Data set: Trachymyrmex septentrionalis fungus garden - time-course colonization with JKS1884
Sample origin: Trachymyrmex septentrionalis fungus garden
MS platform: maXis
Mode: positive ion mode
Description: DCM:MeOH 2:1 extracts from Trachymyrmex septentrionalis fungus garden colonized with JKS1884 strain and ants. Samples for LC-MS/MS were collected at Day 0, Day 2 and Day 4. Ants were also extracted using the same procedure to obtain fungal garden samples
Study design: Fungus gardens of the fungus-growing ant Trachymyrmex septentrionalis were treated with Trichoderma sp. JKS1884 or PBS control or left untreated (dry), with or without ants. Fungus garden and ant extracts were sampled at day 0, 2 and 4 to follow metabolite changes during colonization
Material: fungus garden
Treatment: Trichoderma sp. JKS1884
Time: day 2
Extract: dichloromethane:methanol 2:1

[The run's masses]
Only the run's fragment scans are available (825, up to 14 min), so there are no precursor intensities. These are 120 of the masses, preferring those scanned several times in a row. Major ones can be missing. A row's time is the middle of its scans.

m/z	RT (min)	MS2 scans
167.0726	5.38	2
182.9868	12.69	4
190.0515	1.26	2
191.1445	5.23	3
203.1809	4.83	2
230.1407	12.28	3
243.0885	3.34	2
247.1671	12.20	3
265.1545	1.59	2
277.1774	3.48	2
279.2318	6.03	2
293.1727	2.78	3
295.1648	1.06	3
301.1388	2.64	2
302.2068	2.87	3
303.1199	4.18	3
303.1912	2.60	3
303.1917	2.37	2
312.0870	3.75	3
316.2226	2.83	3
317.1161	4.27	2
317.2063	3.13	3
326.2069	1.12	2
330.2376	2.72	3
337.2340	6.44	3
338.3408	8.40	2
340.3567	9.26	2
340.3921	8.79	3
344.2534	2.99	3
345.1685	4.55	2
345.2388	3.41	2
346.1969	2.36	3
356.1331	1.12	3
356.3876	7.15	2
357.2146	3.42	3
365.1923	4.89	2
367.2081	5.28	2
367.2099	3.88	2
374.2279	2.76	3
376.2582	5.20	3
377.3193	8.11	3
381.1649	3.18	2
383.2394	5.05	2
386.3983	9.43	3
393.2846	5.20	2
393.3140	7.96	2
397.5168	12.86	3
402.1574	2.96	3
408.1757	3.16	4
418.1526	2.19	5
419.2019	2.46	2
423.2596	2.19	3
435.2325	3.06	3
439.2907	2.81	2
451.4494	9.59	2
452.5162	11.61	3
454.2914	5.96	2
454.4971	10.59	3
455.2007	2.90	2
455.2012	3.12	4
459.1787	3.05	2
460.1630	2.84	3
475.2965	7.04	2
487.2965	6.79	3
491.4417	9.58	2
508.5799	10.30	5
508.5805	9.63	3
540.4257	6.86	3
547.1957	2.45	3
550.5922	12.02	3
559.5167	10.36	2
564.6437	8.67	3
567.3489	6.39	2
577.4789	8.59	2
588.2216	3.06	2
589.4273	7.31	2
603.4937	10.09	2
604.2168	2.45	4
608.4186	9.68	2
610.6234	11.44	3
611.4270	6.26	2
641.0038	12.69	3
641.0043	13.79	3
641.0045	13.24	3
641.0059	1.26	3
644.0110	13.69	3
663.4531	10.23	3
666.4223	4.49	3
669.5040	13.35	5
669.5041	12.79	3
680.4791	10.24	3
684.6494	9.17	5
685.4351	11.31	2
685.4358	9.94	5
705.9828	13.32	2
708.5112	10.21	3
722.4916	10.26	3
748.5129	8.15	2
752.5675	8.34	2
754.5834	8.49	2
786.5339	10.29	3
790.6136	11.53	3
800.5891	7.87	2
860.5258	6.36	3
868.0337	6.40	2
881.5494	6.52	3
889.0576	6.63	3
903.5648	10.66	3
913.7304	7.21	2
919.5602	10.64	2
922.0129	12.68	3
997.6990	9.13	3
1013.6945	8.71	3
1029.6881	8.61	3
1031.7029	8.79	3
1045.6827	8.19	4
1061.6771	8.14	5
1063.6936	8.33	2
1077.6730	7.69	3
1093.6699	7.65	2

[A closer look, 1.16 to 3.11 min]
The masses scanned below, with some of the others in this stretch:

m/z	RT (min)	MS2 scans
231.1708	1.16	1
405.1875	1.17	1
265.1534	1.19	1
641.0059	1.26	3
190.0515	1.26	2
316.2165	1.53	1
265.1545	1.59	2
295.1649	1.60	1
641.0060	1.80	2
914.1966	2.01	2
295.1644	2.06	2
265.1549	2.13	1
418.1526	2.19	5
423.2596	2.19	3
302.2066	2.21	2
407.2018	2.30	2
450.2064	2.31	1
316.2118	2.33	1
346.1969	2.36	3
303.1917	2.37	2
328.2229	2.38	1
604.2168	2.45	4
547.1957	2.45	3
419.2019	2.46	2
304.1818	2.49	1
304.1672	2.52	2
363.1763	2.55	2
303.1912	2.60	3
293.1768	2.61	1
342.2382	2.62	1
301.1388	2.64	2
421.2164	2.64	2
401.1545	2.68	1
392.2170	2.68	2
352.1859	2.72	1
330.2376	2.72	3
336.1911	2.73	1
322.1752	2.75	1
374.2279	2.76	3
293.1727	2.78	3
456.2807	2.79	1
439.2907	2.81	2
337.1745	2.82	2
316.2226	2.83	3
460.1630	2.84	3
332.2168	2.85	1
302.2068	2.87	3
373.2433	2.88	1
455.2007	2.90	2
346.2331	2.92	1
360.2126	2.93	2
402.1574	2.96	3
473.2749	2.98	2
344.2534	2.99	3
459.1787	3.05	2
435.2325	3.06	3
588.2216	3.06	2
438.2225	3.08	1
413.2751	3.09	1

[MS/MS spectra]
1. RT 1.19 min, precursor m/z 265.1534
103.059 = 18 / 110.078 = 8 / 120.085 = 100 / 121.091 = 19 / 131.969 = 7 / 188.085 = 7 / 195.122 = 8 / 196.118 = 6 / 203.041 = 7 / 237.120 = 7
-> Tentative composition C14H21N2O3+. Much of the strong signal is not assigned to this ion.

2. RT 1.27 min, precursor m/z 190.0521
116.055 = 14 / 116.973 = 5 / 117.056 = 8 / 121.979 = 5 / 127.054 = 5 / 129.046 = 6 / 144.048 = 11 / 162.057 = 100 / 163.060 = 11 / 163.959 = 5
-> Tentative composition C7H12NO3S+. This spectrum alone may not be enough to confirm it.

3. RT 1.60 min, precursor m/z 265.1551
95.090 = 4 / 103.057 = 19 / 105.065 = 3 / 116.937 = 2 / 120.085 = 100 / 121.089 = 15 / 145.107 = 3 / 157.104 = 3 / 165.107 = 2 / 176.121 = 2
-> Ion formula C14H21N2O3+; adduct and structure open. This scan alone may not settle the call. Much of the strong signal is not assigned to this ion.

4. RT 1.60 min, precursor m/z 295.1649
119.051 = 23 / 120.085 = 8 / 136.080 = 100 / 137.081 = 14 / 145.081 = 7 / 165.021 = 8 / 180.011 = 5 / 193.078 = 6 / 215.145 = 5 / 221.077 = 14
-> Ion formula C15H23N2O4+; adduct and structure open. Much of the strong signal is not assigned to this ion.

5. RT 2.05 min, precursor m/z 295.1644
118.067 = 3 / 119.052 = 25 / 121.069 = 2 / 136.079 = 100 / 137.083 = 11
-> Ion formula C15H23N2O4+; adduct and structure open. This scan alone may not settle the call. Much of the strong signal is not assigned to this ion.

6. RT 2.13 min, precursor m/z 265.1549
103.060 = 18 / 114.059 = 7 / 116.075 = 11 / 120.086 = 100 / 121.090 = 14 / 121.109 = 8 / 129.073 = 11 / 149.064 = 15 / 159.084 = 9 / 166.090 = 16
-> Ion C14H21N2O3+, likely [M+H]+ of C14H20N2O3; structure open. Much of the strong signal is not assigned to this ion.

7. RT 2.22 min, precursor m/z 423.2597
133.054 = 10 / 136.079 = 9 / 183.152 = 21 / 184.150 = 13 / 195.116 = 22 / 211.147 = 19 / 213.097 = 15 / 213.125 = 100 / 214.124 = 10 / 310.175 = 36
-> Tentative composition C21H35N4O5+. This scan alone may not settle the call.

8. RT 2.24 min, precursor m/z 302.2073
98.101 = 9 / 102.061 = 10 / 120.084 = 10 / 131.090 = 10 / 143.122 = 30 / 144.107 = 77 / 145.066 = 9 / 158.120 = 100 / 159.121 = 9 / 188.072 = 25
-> Tentative composition C14H28N3O4+. This scan alone may not settle the call. Much of the strong signal is not assigned to this ion.

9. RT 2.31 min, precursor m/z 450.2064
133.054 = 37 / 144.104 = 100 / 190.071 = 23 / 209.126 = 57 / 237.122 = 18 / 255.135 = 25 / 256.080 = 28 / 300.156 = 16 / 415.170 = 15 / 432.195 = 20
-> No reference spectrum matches. Formula: undetermined. Neutral losses: H2O + NH3 to 415.170.

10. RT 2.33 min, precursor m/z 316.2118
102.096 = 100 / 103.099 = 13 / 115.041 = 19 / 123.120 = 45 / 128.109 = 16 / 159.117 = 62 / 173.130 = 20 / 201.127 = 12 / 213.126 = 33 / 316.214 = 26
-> Tentative composition C16H30NO5+. This scan alone may not settle the call. Much of the strong signal is not assigned to this ion.

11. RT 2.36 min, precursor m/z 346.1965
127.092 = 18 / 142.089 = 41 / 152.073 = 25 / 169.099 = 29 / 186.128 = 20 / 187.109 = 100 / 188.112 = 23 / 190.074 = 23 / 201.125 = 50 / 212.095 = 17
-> Tentative composition C15H28N3O6+. This scan alone may not settle the call.
Candidates for C15H27N3O6 [M+H]+, with the chance of each: Leu-Asp-Val, CC(C)CC(N)C(=O)NC(CC(=O)O)C(=O)NC(C(=O)O)C(C)C: 10%; Val-Asp-Ile, CCC(C)C(NC(=O)C(CC(=O)O)NC(=O)C(N)C(C)C)C(=O)O: 5%; Ile-Asp-Val, CCC(C)C(N)C(=O)NC(CC(=O)O)C(=O)NC(C(=O)O)C(C)C: 4%; Val-Asp-Leu, CC(C)CC(NC(=O)C(CC(=O)O)NC(=O)C(N)C(C)C)C(=O)O: 3%; Asp-Val-Leu, CC(C)CC(NC(=O)C(NC(=O)C(N)CC(=O)O)C(C)C)C(=O)O: 3%; not listed: 75%
Peak formulas, by exact mass: 169.099 = C8H13N2O2+; 186.128 = C13H16N+; 187.109 = C8H15N2O3+; 190.074 = C10H10N2O2+•; 201.125 = C9H17N2O3+; 212.095 = C13H12N2O+•

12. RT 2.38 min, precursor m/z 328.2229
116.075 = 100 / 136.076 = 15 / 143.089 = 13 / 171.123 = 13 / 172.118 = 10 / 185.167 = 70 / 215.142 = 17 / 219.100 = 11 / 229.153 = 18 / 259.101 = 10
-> Ion C16H30N3O4+, likely [M+H]+ of C16H29N3O4; structure open. Much of the strong signal is not assigned to this ion.

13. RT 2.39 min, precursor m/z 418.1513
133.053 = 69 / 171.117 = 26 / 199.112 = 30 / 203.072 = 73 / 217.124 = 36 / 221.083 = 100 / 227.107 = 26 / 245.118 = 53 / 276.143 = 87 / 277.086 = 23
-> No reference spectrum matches. Formula: undetermined. Small ions: 171.117 C13H15+.

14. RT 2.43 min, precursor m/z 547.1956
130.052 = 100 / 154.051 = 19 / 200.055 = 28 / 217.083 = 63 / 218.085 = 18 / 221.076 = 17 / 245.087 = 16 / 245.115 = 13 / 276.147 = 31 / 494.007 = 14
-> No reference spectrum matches. Formula: undetermined. Small ions: 154.051 C7H8NO3+.

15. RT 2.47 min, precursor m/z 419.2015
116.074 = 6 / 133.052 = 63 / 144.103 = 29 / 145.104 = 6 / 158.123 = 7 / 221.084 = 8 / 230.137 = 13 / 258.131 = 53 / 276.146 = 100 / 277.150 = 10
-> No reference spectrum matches. Formula: undetermined. Small ions: 144.103 C7H14NO2+.

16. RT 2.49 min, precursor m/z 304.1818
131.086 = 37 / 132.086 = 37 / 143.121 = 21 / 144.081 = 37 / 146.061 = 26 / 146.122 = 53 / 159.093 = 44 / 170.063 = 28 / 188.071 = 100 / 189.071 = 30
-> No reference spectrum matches. Formula: undetermined. Small ions: 131.086 C10H11+.

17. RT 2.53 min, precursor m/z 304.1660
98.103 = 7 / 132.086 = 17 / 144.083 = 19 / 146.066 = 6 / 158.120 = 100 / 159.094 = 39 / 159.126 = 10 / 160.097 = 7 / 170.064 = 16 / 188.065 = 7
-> Tentative composition C16H22N3O3+. This scan alone may not settle the call. Much of the strong signal is not assigned to this ion.

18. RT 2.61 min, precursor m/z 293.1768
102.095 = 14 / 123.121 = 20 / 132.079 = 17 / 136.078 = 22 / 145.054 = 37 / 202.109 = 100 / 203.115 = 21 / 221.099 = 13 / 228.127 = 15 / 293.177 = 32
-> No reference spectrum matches. Formula: undetermined.

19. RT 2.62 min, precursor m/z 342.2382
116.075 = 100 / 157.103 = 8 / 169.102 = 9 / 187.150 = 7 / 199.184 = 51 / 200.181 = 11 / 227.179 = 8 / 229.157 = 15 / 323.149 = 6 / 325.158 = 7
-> Ion C17H32N3O4+, likely [M+H]+ of C17H31N3O4; structure open. Much of the strong signal is not assigned to this ion.

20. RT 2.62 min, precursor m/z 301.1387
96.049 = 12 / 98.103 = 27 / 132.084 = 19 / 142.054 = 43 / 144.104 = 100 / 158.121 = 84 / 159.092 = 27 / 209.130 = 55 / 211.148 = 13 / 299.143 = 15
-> Tentative composition C13H21N2O6+. Much of the strong signal is not assigned to this ion.

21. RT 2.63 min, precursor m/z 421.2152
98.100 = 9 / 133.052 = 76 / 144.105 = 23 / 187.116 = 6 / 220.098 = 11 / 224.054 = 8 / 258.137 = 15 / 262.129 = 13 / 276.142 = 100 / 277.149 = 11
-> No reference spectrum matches. Formula candidates: C22H33N2O4S+, score 0.13.

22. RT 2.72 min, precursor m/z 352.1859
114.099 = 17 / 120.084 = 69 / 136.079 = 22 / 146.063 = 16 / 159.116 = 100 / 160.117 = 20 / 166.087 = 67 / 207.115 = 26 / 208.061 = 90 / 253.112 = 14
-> Ion C17H26N3O5+, likely [M+H]+ of C17H25N3O5; structure open.

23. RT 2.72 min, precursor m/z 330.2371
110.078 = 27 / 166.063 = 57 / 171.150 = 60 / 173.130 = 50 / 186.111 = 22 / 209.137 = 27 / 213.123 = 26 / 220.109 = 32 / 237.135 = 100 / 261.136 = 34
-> Ion C16H32N3O4+, likely [M+H]+ of C16H31N3O4; structure open. This scan alone may not settle the call.
Peak formulas, by exact mass: 166.063 = C9H10O3+•; 171.150 = C9H19N2O+; 173.130 = C8H17N2O2+; 213.123 = C10H17N2O3+

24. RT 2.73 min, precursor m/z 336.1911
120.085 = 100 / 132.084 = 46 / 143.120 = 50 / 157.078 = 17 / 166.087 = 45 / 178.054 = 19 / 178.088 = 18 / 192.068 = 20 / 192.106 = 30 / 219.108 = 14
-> Tentative composition C17H26N3O4+. Much of the strong signal is not assigned to this ion.

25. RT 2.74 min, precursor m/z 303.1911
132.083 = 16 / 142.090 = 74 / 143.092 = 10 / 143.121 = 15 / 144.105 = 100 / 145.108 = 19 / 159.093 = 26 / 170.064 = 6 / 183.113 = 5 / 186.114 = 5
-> Tentative composition C14H27N2O5+. This scan alone may not settle the call. Much of the strong signal is not assigned to this ion.

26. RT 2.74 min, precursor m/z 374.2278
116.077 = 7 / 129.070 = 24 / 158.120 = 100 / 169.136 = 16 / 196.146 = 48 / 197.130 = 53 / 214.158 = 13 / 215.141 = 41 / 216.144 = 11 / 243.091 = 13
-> Ion C17H32N3O6+, likely [M+H]+ of C17H31N3O6; structure open.
Peak formulas, by exact mass: 129.070 = C10H9+; 169.136 = C9H17N2O+; 196.146 = C10H18N3O+; 197.130 = C10H17N2O2+; 215.141 = C10H19N2O3+

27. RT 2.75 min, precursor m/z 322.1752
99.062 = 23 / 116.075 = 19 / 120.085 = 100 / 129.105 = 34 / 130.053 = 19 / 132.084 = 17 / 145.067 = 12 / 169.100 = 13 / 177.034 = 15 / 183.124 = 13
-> Tentative composition C16H24N3O4+. Much of the strong signal is not assigned to this ion.

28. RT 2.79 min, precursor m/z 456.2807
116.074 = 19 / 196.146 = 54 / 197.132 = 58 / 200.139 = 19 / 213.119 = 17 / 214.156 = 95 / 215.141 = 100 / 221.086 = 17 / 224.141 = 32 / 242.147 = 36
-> Ion C21H38N5O6+, likely [M+H]+ of C21H37N5O6; structure open. Class: Carboxylic acids and derivatives.
Candidates for C21H37N5O6 [M+H]+, with the chance of each: Gln-Leu-Val-Pro, CC(C)CC(NC(=O)C(N)CCC(N)=O)C(=O)NC(C(=O)N1CCCC1C(=O)O)C(C)C: 22%; CCC(C)C(NC(=O)C(N)CCC(N)=O)C(=O)NC(C(=O)N1CCCC1C(=O)O)C(C)C (in silico): 6%; not listed: 72%
Peak formulas, by exact mass: 196.146 = C10H18N3O+; 200.139 = C9H18N3O2+; 214.156 = C10H20N3O2+; 215.141 = C10H19N2O3+; 221.086 = C15H11NO+•; 224.141 = C11H18N3O2+; 242.147 = C6H20N5O5+

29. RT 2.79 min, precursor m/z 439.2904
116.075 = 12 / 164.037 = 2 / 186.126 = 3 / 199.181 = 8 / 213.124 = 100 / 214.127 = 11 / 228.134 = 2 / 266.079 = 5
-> [M+H]+ of C22H38N4O5; a weak lead is CCC(C)C(N)C(=O)NC(CC(C)C)C(=O)N1CCCC1C(=O)N1CCCC1C(=O)O or something close to it. Class: Polypeptides.
Candidates for C22H38N4O5 [M+H]+, with the chance of each: CCC(C)C(N)C(=O)NC(CC(C)C)C(=O)N1CCCC1C(=O)N1CCCC1C(=O)O: 15%; CCC(C)C(NC(=O)C(N)CC(C)C)C(=O)N1CCCC1C(=O)N1CCCC1C(=O)O (in silico): 6%; CC(C)CC(N)C(=O)NC(CC(C)C)C(=O)N1CCCC1C(=O)N1CCCC1C(=O)O (in silico): 5%; CCC(C)C(N)C(=O)NC(C(=O)N1CCCC1C(=O)N1CCCC1C(=O)O)C(C)CC (in silico): 4%; not listed: 70%
Peak formulas, by exact mass: 199.181 = C11H23N2O+; 213.124 = C10H17N2O3+

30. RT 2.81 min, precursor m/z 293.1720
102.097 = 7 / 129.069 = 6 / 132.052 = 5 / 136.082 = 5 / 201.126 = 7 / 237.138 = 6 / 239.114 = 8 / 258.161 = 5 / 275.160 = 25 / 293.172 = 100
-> Tentative composition C15H26NaO4+. This scan alone may not settle the call.

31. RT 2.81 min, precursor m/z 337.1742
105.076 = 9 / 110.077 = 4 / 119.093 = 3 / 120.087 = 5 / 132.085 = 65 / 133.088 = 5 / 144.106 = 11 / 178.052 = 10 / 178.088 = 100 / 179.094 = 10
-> Ion formula C17H25N2O5+; adduct and structure open. This scan alone may not settle the call. Much of the strong signal is not assigned to this ion.

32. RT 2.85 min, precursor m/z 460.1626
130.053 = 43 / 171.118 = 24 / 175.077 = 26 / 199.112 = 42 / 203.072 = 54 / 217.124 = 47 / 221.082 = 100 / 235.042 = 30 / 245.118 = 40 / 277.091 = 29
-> Tentative composition C20H30NO9S+.
Peak formulas, by exact mass: 171.118 = C13H15+; 175.077 = C11H11O2+; 199.112 = C14H15O+; 203.072 = C12H11O3+; 217.124 = C14H17O2+; 221.082 = C12H13O4+; 235.042 = C12H11O3S+; 245.118 = C15H17O3+

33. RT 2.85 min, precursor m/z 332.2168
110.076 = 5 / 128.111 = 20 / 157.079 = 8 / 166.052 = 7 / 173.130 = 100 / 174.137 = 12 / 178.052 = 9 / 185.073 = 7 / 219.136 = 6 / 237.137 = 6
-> Ion C15H30N3O5+, likely [M+H]+ of C15H29N3O5; structure open. Class: Carboxylic acids and derivatives.
Candidates for C15H29N3O5 [M+H]+, with the chance of each: Ser-Leu-Leu, CC(C)CC(NC(=O)C(CC(C)C)NC(=O)C(N)CO)C(=O)O: 15%; Ser-Ile-Ile, CCC(C)C(NC(=O)C(NC(=O)C(N)CO)C(C)CC)C(=O)O: 12%; Thr-Val-Leu, CC(C)CC(NC(=O)C(NC(=O)C(N)C(C)O)C(C)C)C(=O)O: 7%; Ser-Leu-Ile, CCC(C)C(NC(=O)C(CC(C)C)NC(=O)C(N)CO)C(=O)O: 7%; Ser-Ile-Leu, CCC(C)C(NC(=O)C(N)CO)C(=O)NC(CC(C)C)C(=O)O: 6%; not listed: 53%
Peak formulas, by exact mass: 166.052 = C8H8NO3+; 173.130 = C8H17N2O2+; 219.136 = C9H19N2O4+

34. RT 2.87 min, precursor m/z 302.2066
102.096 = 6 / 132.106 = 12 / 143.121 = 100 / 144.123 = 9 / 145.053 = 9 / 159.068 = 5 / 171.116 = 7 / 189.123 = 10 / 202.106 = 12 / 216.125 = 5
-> Ion formula C14H28N3O4+; adduct and structure open. This scan alone may not settle the call. Much of the strong signal is not assigned to this ion.

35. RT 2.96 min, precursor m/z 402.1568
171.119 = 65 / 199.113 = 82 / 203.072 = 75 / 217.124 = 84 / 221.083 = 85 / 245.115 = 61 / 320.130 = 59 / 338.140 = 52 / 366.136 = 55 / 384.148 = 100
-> Ion C18H28NO7S+, likely [M+H]+ of C18H27NO7S; structure open.
Peak formulas, by exact mass: 199.113 = C14H15O+; 203.072 = C12H11O3+; 217.124 = C14H17O2+; 221.083 = C12H13O4+; 366.136 = C18H24NO5S+; 384.148 = C18H26NO6S+

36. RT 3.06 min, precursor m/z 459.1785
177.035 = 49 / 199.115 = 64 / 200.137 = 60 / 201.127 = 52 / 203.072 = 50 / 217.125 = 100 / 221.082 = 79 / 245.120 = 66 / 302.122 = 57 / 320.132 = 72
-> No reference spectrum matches. Formula: undetermined.

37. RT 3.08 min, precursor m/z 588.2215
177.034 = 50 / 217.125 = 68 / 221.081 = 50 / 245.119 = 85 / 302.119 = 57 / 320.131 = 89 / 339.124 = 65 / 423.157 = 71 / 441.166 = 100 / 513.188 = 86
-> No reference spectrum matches. Formula: undetermined.

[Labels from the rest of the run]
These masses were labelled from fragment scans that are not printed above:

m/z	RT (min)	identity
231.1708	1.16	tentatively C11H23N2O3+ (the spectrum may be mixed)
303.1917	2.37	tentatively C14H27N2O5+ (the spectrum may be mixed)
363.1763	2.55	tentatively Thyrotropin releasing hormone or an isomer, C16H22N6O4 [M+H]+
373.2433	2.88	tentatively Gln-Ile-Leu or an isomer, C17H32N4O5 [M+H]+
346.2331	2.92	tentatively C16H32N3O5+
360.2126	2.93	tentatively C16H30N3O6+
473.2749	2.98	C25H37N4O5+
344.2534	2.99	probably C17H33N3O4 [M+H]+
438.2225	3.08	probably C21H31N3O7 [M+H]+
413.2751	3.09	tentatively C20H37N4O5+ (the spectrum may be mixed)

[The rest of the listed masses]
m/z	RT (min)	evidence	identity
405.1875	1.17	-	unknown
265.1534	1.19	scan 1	tentatively C14H21N2O3+ (the spectrum may be mixed)
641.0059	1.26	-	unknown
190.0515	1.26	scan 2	tentatively C7H12NO3S+
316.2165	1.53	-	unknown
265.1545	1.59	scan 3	probably C14H21N2O3+ (the spectrum may be mixed)
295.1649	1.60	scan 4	probably C15H23N2O4+ (the spectrum may be mixed)
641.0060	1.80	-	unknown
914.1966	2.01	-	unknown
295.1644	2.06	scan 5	probably C15H23N2O4+ (the spectrum may be mixed)
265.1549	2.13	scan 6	probably C14H20N2O3 [M+H]+ (the spectrum may be mixed)
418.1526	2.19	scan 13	unknown
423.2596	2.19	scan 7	tentatively C21H35N4O5+
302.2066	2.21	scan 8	tentatively C14H28N3O4+ (the spectrum may be mixed)
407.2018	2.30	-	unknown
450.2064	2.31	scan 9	unknown
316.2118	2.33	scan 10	tentatively C16H30NO5+ (the spectrum may be mixed)
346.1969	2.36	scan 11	tentatively C15H28N3O6+
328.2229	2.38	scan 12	probably C16H29N3O4 [M+H]+ (the spectrum may be mixed)
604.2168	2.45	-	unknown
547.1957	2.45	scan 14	unknown
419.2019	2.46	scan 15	unknown
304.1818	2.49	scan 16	unknown
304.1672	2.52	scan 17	tentatively C16H22N3O3+ (the spectrum may be mixed)
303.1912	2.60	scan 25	tentatively C14H27N2O5+ (the spectrum may be mixed)
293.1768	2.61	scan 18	unknown
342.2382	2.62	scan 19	probably C17H31N3O4 [M+H]+ (the spectrum may be mixed)
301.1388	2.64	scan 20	tentatively C13H21N2O6+ (the spectrum may be mixed)
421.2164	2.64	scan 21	unknown
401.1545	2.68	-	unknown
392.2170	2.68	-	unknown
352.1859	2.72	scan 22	probably C17H25N3O5 [M+H]+
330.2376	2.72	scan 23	probably C16H31N3O4 [M+H]+
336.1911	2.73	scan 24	tentatively C17H26N3O4+ (the spectrum may be mixed)
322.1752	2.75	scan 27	tentatively C16H24N3O4+ (the spectrum may be mixed)
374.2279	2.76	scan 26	probably C17H31N3O6 [M+H]+
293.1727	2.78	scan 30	tentatively C15H26NaO4+
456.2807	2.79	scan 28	probably C21H37N5O6 [M+H]+
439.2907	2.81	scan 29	tentatively CCC(C)C(N)C(=O)NC(CC(C)C)C(=O)N1CCCC1C(=O)N1CCCC1C(=O)O or an isomer, C22H38N4O5 [M+H]+
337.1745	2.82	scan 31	probably C17H25N2O5+ (the spectrum may be mixed)
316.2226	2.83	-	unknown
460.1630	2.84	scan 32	tentatively C20H30NO9S+
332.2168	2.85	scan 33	probably C15H29N3O5 [M+H]+
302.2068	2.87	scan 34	probably C14H28N3O4+ (the spectrum may be mixed)
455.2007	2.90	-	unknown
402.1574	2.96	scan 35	probably C18H27NO7S [M+H]+
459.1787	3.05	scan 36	unknown
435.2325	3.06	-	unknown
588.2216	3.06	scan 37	unknown